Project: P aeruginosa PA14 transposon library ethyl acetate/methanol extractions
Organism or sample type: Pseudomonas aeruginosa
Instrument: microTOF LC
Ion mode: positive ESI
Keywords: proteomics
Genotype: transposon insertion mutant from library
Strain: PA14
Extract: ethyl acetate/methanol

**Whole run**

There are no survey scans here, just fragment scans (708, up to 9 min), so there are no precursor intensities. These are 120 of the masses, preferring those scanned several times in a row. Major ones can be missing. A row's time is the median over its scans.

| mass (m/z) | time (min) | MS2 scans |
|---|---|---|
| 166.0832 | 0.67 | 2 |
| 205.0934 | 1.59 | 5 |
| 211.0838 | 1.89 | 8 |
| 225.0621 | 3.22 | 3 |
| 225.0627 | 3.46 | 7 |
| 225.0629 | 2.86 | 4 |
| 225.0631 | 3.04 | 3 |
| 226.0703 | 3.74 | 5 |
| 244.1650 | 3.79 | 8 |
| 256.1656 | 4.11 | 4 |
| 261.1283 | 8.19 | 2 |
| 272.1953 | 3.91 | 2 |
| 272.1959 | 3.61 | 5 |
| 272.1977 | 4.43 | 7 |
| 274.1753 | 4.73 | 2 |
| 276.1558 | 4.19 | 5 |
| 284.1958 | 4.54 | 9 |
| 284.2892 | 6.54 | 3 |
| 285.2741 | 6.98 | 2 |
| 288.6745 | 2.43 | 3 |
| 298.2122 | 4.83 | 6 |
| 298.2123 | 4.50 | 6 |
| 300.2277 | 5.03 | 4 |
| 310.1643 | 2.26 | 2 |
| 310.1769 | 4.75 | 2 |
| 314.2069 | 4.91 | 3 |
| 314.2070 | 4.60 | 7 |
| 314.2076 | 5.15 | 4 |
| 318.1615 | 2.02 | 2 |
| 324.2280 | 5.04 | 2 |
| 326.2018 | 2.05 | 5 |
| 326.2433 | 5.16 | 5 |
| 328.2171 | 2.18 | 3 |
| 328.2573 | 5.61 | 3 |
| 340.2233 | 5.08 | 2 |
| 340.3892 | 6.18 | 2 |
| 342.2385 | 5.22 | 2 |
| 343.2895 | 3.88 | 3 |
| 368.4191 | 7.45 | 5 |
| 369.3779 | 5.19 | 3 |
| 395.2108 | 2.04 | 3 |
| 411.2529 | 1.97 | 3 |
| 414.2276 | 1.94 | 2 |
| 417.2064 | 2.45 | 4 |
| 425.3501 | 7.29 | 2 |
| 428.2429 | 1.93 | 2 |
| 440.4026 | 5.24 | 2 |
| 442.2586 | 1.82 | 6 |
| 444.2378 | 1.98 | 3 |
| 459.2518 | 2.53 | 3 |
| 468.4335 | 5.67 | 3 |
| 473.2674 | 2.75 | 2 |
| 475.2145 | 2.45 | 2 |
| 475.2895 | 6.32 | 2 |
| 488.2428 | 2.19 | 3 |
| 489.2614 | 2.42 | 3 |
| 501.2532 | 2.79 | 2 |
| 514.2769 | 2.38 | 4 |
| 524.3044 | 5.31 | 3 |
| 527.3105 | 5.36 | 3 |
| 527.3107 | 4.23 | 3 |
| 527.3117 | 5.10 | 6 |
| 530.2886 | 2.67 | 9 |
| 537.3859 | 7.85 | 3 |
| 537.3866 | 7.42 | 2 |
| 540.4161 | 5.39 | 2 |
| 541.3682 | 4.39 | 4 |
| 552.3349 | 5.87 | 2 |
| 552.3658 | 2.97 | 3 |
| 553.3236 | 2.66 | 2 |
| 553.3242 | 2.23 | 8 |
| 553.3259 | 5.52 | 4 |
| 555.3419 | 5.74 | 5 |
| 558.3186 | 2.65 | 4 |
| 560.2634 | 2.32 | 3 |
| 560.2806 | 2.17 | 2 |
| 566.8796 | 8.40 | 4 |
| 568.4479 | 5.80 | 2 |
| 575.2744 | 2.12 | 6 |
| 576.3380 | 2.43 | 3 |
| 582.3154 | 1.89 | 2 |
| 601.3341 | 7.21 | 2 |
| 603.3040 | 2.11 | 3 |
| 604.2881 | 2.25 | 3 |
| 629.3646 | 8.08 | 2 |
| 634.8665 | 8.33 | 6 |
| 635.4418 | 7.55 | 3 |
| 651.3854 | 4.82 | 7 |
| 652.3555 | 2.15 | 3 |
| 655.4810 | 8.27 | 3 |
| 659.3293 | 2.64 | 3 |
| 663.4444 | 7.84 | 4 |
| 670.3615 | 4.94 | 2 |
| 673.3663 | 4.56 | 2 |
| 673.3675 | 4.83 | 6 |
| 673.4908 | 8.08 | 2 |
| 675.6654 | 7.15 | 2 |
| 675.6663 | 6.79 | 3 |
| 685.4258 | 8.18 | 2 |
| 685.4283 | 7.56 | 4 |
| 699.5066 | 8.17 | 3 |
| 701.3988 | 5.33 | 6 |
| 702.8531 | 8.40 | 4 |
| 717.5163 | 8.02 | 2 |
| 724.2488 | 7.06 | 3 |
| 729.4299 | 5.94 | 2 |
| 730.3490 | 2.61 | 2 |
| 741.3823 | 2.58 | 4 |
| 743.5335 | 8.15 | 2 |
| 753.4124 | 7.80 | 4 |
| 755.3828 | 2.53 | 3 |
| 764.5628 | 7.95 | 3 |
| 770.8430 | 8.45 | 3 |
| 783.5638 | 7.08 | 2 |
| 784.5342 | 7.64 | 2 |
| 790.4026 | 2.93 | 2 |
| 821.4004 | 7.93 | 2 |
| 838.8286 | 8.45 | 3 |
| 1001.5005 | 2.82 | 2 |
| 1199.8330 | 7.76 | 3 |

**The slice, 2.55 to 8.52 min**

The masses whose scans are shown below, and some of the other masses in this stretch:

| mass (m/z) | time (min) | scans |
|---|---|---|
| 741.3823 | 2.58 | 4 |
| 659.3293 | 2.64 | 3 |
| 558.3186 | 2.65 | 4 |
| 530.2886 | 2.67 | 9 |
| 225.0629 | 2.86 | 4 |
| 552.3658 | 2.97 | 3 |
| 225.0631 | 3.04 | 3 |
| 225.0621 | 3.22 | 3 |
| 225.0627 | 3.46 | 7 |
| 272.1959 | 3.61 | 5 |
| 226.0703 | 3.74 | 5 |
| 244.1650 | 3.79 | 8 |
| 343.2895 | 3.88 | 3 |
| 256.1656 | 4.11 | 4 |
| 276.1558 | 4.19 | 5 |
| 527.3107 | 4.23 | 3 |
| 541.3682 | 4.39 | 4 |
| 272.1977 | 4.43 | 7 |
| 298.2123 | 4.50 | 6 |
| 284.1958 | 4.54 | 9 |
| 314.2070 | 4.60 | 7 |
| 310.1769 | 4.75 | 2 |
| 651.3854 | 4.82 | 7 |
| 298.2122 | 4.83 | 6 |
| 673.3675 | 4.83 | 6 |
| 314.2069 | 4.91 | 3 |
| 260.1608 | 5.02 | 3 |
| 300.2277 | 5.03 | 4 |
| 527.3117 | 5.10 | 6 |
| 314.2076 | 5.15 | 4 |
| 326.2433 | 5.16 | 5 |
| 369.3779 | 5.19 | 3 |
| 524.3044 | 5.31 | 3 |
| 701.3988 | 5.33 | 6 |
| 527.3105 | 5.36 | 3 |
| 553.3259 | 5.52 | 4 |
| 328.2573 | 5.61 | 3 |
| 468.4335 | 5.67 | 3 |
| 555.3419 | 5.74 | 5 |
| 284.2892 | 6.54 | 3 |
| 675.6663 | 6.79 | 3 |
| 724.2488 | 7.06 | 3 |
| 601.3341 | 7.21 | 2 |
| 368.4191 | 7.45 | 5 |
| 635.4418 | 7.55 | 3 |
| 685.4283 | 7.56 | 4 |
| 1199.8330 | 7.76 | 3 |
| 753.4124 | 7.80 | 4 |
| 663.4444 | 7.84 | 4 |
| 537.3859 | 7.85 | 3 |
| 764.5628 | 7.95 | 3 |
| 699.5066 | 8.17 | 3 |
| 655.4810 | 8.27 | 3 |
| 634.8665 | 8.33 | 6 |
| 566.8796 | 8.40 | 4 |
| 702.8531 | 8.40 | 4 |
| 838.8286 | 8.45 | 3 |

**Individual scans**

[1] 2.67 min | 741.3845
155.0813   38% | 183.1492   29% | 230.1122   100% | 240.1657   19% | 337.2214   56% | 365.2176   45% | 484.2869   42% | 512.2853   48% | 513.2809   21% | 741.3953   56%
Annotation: Tentatively CCC(C)C(NC(=O)C1CCCN1C(=O)CNC(=O)C1CCCN1C(=O)C(N)Cc1ccccc1)C(=O)N1CCCC1C(=O)NC(CC(N)=O)C(=O)O or a related isomer (C36H52N8O9, [M+H]+).
Fragment ions:
  155.0813 C7H11N2O2+
  183.1492 C10H19N2O+
  240.1657 C7H22N5O4+
  741.3953 C36H53N8O9+ (precursor)

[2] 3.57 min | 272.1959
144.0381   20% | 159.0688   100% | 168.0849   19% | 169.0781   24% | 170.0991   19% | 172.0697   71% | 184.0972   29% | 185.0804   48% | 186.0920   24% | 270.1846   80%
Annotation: Reads as magnesium adduct ion (MgC13H27N3Na+). This scan alone may not settle the call.

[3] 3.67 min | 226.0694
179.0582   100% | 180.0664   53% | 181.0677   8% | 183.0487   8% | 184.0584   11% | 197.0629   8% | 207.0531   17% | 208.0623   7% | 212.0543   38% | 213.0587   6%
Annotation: Reads as calcium adduct ion (CaC6H18O6+).

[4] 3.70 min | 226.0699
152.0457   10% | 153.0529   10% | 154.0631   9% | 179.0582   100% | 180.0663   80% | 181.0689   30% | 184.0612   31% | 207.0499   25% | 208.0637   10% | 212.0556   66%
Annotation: Ion formula probably C10H12NO5+.
Fragment ions:
  153.0529 C8H9O3+ (loss of C2H3NO2)
  180.0663 C9H10NO3+ (loss of CH2O2)
  184.0612 C8H10NO4+ (loss of C2H2O)
  212.0556 C9H10NO5+ (loss of CH2)

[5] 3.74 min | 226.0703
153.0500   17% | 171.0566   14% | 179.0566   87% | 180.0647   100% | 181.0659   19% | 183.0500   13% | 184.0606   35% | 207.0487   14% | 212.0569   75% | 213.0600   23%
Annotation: Ion formula probably C10H12NO5+.
Fragment ions:
  180.0647 C9H10NO3+ (loss of CH2O2)
  184.0606 C8H10NO4+ (loss of C2H2O)
  212.0569 C9H10NO5+ (loss of CH2)

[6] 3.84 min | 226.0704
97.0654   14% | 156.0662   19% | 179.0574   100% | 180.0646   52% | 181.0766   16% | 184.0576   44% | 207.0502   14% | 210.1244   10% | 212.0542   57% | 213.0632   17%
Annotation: Ion formula probably C10H12NO5+.
Fragment ions:
  97.0654 C6H9O+
  156.0662 C7H10NO3+ (loss of C3H2O2)
  180.0646 C9H10NO3+ (loss of CH2O2)
  212.0542 C9H10NO5+ (loss of CH2)

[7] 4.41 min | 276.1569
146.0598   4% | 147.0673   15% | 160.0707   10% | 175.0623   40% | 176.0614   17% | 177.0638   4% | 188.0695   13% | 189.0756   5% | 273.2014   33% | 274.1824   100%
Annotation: C16H22NO3+; most likely C16H21NO3 as [M+H]+. No structure assigned. Some main peaks are unassigned, so the spectrum may be mixed.

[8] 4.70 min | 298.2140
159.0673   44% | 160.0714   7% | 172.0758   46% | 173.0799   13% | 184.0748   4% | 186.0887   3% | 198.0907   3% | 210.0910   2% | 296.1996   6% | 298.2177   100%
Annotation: Tentatively CCCCCCCCC=CCc1cc(=O)c2ccccc2[nH]1 or a related isomer (C20H27NO, [M+H]+).
Fragment ions:
  172.0758 C11H10NO+
  184.0748 C12H10NO+
  198.0907 C13H12NO+
  298.2177 C20H28NO+ (precursor)

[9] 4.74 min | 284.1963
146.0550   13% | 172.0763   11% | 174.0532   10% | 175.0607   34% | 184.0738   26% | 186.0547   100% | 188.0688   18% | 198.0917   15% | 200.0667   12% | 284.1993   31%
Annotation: Reads as calcium adduct ion (CaC13H30N3O+).

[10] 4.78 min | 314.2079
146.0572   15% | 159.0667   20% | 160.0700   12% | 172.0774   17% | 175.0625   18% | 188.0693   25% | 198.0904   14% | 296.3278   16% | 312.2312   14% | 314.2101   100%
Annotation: C20H28NO2+; most likely C20H27NO2 as [M+H]+. No structure assigned.

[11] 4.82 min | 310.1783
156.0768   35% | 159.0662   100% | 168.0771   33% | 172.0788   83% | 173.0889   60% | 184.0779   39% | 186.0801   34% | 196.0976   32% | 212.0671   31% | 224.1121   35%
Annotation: The ion is C18H25NNaO2+. Another ion of the same compound would help confirm this. Some main peaks are unassigned, so the spectrum may be mixed.

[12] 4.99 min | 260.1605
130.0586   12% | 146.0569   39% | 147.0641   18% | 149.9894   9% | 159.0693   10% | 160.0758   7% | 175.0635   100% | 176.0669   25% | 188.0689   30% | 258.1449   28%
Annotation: Reads as calcium adduct ion (CaC14H24N2+).

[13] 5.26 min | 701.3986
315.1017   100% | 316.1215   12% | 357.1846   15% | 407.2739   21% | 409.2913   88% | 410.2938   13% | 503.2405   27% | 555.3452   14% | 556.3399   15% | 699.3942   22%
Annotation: Ion formula probably C34H60NaO13+. What was isolated is the M+2 isotope of that ion.

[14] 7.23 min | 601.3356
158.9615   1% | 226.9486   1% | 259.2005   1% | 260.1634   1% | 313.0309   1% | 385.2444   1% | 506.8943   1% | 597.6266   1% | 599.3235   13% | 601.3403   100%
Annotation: Ion formula probably C32H50NaO9+.

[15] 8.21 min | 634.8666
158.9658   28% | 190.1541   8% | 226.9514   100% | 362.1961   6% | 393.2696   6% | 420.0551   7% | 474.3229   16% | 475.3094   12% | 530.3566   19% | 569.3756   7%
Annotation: Likely inorganic or metal-containing ion. This scan alone may not settle the call.

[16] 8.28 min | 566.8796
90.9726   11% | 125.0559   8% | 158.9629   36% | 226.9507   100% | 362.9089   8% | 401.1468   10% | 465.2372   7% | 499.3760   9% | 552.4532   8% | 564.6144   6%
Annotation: Likely inorganic or metal-containing ion.

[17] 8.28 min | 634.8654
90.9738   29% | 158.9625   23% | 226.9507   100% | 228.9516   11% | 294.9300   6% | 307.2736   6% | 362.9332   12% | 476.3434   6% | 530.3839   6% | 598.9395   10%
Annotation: Likely inorganic or metal-containing ion.

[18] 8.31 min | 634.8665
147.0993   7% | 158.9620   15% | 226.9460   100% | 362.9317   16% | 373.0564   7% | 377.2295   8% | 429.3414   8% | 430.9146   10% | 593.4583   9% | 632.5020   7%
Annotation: Likely inorganic or metal-containing ion.

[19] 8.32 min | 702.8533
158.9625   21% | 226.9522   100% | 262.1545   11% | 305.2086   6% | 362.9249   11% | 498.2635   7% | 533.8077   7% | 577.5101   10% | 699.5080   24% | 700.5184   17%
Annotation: Reads as salt cluster ion (C7H14O21P2Na9+). This scan alone may not settle the call.

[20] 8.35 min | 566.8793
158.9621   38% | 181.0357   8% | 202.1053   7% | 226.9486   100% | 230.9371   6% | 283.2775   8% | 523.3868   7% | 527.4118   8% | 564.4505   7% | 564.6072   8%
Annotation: Likely inorganic or metal-containing ion.

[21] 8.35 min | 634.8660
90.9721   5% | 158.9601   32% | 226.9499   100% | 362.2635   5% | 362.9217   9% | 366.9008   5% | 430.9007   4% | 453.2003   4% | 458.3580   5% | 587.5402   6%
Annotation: Likely inorganic or metal-containing ion.

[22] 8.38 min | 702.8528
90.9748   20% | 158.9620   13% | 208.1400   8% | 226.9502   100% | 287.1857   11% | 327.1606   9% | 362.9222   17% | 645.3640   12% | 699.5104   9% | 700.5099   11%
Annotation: Reads as salt cluster ion (C7H14O21P2Na9+). This scan alone may not settle the call.

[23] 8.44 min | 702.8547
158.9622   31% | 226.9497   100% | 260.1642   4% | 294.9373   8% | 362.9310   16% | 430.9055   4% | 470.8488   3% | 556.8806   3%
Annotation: Reads as salt cluster ion (C7H14O21P2Na9+). This scan alone may not settle the call.

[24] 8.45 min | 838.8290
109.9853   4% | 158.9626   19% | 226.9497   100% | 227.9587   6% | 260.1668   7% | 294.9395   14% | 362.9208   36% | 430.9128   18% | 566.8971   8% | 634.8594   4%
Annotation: Reads as salt cluster ion (C9H8O17F12P2Na7+).

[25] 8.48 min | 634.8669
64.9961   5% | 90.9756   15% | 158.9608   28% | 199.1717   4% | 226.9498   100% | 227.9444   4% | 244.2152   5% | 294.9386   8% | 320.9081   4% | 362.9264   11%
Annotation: Likely inorganic or metal-containing ion.

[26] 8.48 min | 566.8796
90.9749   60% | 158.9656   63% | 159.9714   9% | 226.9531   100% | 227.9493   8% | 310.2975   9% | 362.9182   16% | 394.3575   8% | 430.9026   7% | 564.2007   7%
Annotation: Likely inorganic or metal-containing ion.

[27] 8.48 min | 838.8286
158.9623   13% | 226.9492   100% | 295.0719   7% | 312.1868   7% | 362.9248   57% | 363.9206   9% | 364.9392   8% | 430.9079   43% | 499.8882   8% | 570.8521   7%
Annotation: Reads as salt cluster ion (C9H8O17F12P2Na7+).

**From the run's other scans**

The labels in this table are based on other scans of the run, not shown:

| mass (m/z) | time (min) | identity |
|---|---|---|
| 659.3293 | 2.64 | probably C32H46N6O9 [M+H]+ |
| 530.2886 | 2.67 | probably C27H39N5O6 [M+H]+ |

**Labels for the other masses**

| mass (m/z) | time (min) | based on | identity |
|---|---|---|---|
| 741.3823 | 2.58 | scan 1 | tentatively CCC(C)C(NC(=O)C1CCCN1C(=O)CNC(=O)C1CCCN1C(=O)C(N)Cc1ccccc1)C(=O)N1CCCC1C(=O)NC(CC(N)=O)C(=O)O or an isomer, C36H52N8O9 [M+H]+ |
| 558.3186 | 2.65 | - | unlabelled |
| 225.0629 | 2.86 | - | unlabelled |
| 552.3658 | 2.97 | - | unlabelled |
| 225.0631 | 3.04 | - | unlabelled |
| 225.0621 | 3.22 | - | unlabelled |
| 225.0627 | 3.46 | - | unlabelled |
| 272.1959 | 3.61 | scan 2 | probably a magnesium adduct ion |
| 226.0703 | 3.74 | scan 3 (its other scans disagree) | probably a calcium adduct ion |
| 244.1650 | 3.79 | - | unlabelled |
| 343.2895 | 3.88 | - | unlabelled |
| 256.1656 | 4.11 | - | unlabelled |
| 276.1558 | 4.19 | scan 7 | probably C16H21NO3 [M+H]+ (the spectrum may be mixed) |
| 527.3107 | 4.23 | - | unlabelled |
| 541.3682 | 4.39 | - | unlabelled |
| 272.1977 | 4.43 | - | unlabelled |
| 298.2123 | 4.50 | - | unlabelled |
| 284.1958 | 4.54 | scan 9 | probably a calcium adduct ion |
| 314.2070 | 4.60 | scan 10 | probably C20H27NO2 [M+H]+ |
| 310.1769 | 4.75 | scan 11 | probably C18H25NNaO2+ (the spectrum may be mixed) |
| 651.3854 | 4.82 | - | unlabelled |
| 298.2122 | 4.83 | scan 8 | tentatively CCCCCCCCC=CCc1cc(=O)c2ccccc2[nH]1 or an isomer, C20H27NO [M+H]+ |
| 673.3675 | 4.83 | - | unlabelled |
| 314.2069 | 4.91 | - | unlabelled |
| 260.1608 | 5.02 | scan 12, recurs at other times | probably a calcium adduct ion (perhaps background, or a peak's tail) |
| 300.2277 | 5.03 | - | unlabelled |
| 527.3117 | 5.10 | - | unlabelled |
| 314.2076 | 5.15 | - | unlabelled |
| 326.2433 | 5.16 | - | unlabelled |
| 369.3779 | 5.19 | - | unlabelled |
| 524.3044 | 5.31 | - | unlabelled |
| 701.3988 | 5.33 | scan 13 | perhaps an isotope peak of C34H60NaO13+ |
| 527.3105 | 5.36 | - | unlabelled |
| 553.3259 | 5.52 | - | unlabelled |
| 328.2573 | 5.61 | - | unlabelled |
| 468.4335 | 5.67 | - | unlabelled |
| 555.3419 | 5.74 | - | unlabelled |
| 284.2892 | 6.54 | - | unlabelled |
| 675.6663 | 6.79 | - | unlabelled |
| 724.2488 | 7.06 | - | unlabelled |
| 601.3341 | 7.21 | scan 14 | tentatively C32H50NaO9+ |
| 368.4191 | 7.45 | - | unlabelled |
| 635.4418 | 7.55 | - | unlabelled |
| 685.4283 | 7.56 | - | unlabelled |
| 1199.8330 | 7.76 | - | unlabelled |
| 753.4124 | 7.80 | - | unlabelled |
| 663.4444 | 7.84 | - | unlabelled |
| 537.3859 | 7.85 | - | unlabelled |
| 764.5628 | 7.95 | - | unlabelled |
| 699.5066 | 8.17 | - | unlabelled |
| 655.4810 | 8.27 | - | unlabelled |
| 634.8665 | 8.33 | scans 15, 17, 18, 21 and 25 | probably an inorganic or metal-containing ion |
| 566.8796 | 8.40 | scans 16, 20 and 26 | probably an inorganic or metal-containing ion |
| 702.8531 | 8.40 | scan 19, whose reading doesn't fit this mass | unlabelled |
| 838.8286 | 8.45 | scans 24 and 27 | probably a salt cluster ion |